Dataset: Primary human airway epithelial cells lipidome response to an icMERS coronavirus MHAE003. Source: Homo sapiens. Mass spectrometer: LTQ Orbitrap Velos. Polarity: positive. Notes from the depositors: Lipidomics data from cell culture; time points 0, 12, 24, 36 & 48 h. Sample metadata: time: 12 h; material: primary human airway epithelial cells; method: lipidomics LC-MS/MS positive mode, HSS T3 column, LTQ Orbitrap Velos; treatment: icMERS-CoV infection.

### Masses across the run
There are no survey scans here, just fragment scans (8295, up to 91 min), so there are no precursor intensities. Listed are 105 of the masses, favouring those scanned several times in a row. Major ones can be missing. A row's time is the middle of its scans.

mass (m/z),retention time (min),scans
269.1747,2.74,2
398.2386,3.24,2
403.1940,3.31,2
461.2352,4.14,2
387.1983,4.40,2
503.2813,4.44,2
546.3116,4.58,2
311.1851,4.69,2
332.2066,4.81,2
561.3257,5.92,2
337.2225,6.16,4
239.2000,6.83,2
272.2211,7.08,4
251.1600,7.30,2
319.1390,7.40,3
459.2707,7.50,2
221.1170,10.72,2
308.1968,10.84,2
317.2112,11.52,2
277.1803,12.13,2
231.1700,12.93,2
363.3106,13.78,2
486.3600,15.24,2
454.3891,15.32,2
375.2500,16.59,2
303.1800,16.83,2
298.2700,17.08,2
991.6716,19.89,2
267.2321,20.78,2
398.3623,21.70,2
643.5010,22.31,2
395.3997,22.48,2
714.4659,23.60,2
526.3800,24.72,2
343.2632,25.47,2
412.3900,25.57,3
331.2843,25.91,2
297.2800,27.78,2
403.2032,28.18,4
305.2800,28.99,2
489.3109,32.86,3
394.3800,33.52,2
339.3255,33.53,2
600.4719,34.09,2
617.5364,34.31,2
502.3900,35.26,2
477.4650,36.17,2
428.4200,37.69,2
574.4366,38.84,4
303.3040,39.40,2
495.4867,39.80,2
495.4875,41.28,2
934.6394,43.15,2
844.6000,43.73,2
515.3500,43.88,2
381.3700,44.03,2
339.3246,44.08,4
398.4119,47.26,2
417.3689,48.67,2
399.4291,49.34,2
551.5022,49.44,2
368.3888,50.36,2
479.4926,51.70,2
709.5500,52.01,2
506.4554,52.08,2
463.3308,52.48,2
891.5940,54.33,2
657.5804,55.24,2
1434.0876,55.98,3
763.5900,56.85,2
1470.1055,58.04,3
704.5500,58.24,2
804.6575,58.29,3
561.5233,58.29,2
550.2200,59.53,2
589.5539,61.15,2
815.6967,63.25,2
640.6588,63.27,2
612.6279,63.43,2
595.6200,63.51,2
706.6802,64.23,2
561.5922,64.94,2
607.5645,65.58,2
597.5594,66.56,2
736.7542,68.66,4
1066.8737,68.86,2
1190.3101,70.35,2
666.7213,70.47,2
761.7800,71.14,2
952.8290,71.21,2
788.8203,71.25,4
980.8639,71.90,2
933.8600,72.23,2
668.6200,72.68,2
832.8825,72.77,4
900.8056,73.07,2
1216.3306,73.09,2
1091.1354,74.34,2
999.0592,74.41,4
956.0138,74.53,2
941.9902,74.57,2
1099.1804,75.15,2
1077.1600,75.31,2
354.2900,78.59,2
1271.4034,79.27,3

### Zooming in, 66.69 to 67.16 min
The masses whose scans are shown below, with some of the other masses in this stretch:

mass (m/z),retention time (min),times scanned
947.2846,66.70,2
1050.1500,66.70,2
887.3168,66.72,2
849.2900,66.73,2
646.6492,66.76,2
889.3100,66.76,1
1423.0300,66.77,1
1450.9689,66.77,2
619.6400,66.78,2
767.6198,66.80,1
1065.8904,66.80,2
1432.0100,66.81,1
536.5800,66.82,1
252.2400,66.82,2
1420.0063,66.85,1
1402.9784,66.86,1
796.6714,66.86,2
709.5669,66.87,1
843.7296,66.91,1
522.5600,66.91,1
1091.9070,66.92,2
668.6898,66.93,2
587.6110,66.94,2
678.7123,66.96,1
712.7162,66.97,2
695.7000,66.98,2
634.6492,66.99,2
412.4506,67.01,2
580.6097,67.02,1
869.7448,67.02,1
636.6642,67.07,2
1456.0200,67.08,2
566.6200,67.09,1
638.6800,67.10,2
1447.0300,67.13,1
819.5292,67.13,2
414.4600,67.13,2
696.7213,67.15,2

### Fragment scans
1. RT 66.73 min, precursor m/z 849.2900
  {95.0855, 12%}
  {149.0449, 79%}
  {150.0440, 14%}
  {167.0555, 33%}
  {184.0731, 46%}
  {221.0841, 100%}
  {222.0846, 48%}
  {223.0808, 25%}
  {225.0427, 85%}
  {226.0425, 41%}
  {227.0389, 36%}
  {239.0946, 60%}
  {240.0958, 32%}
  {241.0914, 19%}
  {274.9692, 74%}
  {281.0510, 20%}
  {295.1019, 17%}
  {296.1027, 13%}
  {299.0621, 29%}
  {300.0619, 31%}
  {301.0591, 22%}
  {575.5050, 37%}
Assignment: Small ions: 95.0855 C7H11+.

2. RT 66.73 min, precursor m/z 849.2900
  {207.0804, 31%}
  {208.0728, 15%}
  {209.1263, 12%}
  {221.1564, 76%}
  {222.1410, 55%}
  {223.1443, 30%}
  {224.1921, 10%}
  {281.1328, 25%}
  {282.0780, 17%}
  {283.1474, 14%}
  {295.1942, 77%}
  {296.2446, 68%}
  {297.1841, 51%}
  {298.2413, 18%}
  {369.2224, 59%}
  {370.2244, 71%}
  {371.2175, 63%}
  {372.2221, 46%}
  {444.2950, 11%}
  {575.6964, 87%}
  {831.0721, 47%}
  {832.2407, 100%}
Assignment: Reads as siloxane background ion. This scan alone may not settle the call.

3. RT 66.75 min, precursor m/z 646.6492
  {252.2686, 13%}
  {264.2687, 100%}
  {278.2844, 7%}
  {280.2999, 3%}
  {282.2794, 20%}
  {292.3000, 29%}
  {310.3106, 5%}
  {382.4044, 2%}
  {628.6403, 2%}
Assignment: [M+H-H2O]+ of Cer 18:1;O2/25:0, C43H85NO3 (rule-based lipid annotation).
Peaks:
- 252.2686 = C17H34N+
- 264.2687 = C18H34N+
- 278.2844 = C19H36N+
- 282.2794 = C18H36NO+
- 292.3000 = C20H38N+
- 310.3106 = C20H40NO+

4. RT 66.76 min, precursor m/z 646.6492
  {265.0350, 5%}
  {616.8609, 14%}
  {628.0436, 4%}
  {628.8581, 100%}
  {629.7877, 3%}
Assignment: Best ion formula, uncertain: C43H84NO2+. This scan alone may not settle the call. Some main peaks are unassigned, so the spectrum may be mixed.

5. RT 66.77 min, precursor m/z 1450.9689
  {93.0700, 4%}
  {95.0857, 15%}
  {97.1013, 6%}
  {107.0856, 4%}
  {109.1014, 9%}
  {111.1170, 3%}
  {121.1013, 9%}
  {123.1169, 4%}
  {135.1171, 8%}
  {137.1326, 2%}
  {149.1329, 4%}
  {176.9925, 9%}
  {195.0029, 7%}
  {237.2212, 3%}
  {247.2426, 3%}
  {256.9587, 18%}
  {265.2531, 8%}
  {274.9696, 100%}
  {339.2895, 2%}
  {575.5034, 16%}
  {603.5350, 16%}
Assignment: Small ions: 135.1171 C10H15+, 121.1013 C9H13+, 109.1014 C8H13+, 97.1013 C7H13+, 95.0857 C7H11+.

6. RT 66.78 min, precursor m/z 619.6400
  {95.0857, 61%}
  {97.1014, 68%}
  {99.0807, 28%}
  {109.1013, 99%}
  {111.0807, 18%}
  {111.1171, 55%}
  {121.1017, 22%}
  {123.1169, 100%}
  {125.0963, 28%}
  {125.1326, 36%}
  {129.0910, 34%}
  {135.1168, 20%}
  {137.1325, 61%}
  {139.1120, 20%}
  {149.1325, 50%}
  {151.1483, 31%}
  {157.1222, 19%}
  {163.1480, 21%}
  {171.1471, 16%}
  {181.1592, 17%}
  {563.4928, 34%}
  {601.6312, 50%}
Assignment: Likely formula C42H82O2 ([M+H]+, ion C42H83O2+).
Peaks:
- 95.0857 = C7H11+
- 97.1014 = C7H13+
- 99.0807 = C6H11O+
- 109.1013 = C8H13+
- 111.0807 = C7H11O+
- 111.1171 = C8H15+
- 121.1017 = C9H13+
- 123.1169 = C9H15+
- 125.0963 = C8H13O+
- 125.1326 = C9H17+
- 129.0910 = C7H13O2+
- 135.1168 = C10H15+
- 137.1325 = C10H17+
- 139.1120 = C9H15O+
- 149.1325 = C11H17+
- 151.1483 = C11H19+
- 157.1222 = C9H17O2+
- 163.1480 = C12H19+
- 181.1592 = C12H21O+
- 601.6312 = C42H81O+ (H2O lost)

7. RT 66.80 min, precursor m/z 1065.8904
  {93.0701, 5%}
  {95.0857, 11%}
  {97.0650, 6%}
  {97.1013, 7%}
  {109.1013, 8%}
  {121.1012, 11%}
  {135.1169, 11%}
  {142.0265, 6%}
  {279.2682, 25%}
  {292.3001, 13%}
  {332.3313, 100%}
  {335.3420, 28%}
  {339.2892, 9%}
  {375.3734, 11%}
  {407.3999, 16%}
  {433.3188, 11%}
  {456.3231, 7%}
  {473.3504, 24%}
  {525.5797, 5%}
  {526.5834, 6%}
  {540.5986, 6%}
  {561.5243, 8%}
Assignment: Small ions: 135.1169 C10H15+, 121.1012 C9H13+, 109.1013 C8H13+, 97.1013 C7H13+, 95.0857 C7H11+, 93.0701 C7H9+.

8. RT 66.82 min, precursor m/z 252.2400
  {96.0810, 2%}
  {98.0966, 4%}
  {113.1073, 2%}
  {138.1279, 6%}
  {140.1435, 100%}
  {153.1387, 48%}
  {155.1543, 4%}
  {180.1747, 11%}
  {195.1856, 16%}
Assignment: Likely formula C15H29N3 ([M+H]+, ion C15H30N3+).
Peaks:
- 98.0966 = C6H12N+ (C9H18N2 lost)
- 138.1279 = C9H16N+ (C6H14N2 lost)
- 140.1435 = C9H18N+ (C6H12N2 lost)
- 153.1387 = C9H17N2+ (C6H13N lost)
- 155.1543 = C9H19N2+ (C6H11N lost)
- 180.1747 = C12H22N+ (C3H8N2 lost)
- 195.1856 = C12H23N2+ (C3H7N lost)

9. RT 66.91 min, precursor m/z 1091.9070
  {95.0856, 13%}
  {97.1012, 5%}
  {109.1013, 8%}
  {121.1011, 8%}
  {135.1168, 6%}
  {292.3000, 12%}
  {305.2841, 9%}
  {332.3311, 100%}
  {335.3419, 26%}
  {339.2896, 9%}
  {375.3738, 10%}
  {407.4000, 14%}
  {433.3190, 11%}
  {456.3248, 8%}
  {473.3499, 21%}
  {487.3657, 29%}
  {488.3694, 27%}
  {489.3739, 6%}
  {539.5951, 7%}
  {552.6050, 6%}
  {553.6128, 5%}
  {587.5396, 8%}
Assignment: Small ions: 135.1168 C10H15+, 121.1011 C9H13+, 109.1013 C8H13+, 97.1012 C7H13+, 95.0856 C7H11+.

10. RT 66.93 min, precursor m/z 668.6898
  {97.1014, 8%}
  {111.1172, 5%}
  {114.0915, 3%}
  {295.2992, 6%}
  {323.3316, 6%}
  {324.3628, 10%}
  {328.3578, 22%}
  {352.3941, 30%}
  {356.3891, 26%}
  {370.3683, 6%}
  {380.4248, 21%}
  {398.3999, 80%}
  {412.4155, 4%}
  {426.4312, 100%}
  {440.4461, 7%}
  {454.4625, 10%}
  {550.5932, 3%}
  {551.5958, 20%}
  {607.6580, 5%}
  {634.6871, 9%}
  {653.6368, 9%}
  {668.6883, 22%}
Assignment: Candidate ion formulas, none certain: C43H90NO3+, score 0.56. If C43H90NO3+: assigned ions: 454.4625 C29H60NO2+, 440.4461 C28H58NO2+, 426.4312 C27H56NO2+, 412.4155 C26H54NO2+, 398.3999 C25H52NO2+, 380.4248 C26H54N+, 370.3683 C23H48NO2+, 356.3891 C23H50NO+, 352.3941 C24H50N+, 328.3578 C21H46NO+, 324.3628 C22H46N+, 323.3316 C22H43O+, 295.2992 C20H39O+, 111.1172 C8H15+, 97.1014 C7H13+.

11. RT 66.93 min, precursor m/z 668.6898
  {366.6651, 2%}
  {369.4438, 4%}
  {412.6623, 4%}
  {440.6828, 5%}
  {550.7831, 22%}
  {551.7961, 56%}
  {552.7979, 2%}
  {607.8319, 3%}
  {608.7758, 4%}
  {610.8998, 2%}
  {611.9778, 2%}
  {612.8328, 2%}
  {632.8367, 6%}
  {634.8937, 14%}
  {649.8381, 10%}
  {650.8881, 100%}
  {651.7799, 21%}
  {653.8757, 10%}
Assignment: Reads as inorganic or metal-containing ion.

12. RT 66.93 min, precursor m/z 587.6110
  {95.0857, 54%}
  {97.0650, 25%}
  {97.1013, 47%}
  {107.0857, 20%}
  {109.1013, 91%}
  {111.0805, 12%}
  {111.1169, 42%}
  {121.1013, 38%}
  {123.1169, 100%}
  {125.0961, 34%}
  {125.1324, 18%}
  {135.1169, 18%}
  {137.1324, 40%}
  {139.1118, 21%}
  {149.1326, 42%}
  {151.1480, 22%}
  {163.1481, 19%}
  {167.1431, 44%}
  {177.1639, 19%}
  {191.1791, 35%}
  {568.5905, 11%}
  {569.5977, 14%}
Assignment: Candidate ion formulas, none certain: C41H79O+, score 0.78. If C41H79O+: fragment formulas: 191.1791 C14H23+, 177.1639 C13H21+, 167.1431 C11H19O+, 163.1481 C12H19+, 151.1480 C11H19+, 149.1326 C11H17+, 139.1118 C9H15O+, 137.1324 C10H17+, 135.1169 C10H15+, 125.1324 C9H17+, 125.0961 C8H13O+, 123.1169 C9H15+, 121.1013 C9H13+, 111.1169 C8H15+, 111.0805 C7H11O+, 109.1013 C8H13+, 107.0857 C8H11+, 97.1013 C7H13+, 97.0650 C6H9O+, 95.0857 C7H11+.

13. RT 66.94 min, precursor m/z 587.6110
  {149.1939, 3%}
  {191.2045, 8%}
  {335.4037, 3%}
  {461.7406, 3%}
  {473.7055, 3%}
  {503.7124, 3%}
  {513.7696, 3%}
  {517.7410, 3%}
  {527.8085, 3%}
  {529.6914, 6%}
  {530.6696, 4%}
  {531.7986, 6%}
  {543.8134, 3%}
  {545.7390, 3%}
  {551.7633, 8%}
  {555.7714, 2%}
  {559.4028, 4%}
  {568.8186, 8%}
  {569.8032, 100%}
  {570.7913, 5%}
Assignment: Reads as inorganic or metal-containing ion.

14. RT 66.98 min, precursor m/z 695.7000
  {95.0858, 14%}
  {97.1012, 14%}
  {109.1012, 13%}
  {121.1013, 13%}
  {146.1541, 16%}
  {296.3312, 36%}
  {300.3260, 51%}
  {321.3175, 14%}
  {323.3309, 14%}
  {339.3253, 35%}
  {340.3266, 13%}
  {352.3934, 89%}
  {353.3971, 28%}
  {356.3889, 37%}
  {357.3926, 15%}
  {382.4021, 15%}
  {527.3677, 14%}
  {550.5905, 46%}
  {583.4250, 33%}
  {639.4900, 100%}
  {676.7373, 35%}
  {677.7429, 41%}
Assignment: Best ion formula, uncertain: C44H91N2O3+. This ion alone may not settle the call.
Peaks:
- 95.0858 = C7H11+
- 97.1012 = C7H13+
- 109.1012 = C8H13+
- 121.1013 = C9H13+
- 146.1541 = C8H20NO+
- 296.3312 = C20H42N+
- 300.3260 = C19H42NO+
- 321.3175 = C22H41O+
- 323.3309 = C22H43O+
- 339.3253 = C22H43O2+
- 352.3934 = C24H50N+
- 356.3889 = C23H50NO+
- 550.5905 = C37H76NO+ (C7H15NO2 lost)

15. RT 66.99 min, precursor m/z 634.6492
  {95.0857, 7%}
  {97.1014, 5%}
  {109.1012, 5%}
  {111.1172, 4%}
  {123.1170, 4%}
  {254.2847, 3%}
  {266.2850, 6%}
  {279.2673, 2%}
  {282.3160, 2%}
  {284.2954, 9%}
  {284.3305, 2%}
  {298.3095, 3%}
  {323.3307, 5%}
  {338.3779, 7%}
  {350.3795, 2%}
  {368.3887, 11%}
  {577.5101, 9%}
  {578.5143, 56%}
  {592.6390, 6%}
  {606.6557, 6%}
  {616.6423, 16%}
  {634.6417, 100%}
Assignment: Losses from the precursor: H2O to 616.6423, C2H2O to 592.6390. Small ions: 123.1170 C9H15+, 111.1172 C8H15+, 109.1012 C8H13+, 97.1014 C7H13+, 95.0857 C7H11+.

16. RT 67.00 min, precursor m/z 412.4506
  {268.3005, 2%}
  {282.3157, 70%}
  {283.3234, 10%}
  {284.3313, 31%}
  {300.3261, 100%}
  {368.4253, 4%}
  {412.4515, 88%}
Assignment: Likely formula C27H58NO ([M]+, ion C27H58NO+). Likely class: Organonitrogen compounds.
Peaks:
- 282.3157 = C19H40N+ (C8H18O lost)
- 284.3313 = C19H42N+ (C8H16O lost)
- 300.3261 = C19H42NO+ (C8H16 lost)
- 368.4253 = C25H54N+ (C2H4O lost)
- 412.4515 = precursor

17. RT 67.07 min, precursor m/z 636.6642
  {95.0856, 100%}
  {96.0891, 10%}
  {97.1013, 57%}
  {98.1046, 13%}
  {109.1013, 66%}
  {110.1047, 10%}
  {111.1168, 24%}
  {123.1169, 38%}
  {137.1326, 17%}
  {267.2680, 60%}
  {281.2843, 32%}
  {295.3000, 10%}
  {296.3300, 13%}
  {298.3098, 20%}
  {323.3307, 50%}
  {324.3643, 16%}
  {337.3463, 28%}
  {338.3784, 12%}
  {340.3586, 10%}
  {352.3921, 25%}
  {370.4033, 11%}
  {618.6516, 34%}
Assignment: Likely formula C42H85NO2 ([M+H]+, ion C42H86NO2+).
Peaks:
- 95.0856 = C7H11+
- 97.1013 = C7H13+
- 109.1013 = C8H13+
- 111.1168 = C8H15+
- 123.1169 = C9H15+
- 137.1326 = C10H17+
- 267.2680 = C18H35O+
- 281.2843 = C19H37O+
- 295.3000 = C20H39O+
- 296.3300 = C20H42N+
- 298.3098 = C19H40NO+
- 323.3307 = C22H43O+
- 324.3643 = C22H46N+
- 337.3463 = C23H45O+
- 338.3784 = C23H48N+
- 340.3586 = C22H46NO+
- 352.3921 = C24H50N+
- 370.4033 = C24H52NO+
- 618.6516 = C42H84NO+ (H2O lost)

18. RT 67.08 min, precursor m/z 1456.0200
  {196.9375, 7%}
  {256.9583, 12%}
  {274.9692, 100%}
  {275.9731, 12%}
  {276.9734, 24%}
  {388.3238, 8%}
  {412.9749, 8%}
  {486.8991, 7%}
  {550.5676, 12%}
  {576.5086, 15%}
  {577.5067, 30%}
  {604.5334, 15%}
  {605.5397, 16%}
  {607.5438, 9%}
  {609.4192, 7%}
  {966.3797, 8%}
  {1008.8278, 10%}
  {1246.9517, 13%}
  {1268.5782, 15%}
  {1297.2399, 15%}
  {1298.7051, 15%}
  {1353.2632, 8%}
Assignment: Best ion formula, uncertain: C81H149O17P2+. This ion alone may not settle the call.

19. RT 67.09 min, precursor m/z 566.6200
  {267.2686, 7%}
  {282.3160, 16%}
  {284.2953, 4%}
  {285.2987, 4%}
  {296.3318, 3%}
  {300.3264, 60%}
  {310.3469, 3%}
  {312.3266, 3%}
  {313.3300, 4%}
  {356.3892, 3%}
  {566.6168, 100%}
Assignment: Candidate ion formulas, none certain: C38H80NO+, score 0.46.

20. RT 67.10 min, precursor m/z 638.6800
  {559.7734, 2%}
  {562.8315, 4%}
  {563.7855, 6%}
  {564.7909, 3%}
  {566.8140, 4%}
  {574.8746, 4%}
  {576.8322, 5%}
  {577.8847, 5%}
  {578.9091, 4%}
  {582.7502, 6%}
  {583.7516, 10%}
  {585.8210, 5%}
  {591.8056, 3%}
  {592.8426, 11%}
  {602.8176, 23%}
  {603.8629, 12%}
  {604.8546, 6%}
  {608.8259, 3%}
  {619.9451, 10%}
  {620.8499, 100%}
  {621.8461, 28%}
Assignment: Best ion formula, uncertain: C42H88NO2+. This scan alone may not settle the call.

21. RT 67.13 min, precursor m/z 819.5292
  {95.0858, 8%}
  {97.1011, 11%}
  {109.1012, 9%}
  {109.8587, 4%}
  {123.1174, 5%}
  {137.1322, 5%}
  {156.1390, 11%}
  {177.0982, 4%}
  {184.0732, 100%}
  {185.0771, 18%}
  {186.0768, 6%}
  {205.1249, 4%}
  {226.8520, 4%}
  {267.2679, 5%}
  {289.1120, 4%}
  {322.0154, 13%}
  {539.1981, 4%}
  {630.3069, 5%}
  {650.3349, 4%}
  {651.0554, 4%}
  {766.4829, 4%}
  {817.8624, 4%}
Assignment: Small ions: 156.1390 C9H18NO+, 137.1322 C10H17+, 123.1174 C9H15+, 109.1012 C8H13+, 97.1011 C7H13+, 95.0858 C7H11+.

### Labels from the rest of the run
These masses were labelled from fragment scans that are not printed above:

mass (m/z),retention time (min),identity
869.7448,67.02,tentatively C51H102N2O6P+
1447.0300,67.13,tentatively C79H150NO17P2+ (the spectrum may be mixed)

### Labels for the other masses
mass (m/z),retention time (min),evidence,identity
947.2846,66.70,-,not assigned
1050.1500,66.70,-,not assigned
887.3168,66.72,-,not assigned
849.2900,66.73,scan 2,probably a siloxane background ion
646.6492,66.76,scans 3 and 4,"Cer 18:1;O2/25:0, C43H85NO3 [M+H-H2O]+"
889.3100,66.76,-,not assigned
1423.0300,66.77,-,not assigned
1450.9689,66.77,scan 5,not assigned
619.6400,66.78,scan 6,probably C42H82O2 [M+H]+
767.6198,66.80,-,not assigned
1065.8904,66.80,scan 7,not assigned
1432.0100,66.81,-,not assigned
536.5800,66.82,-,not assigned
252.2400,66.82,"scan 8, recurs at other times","probably C15H29N3 [M+H]+ (perhaps background, or a peak's tail)"
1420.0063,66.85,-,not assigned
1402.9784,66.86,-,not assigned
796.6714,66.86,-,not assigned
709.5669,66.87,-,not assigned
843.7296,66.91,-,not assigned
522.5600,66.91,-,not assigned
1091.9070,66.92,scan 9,not assigned
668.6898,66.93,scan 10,not assigned
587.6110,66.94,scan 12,not assigned
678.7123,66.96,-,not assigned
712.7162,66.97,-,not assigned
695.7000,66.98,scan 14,tentatively C44H91N2O3+
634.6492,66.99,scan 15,not assigned
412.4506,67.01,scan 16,probably C27H58NO [M]+
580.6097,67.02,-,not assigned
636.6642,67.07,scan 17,probably C42H85NO2 [M+H]+
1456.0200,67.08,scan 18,tentatively C81H149O17P2+
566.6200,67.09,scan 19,not assigned
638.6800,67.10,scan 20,tentatively C42H88NO2+
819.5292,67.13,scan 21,not assigned
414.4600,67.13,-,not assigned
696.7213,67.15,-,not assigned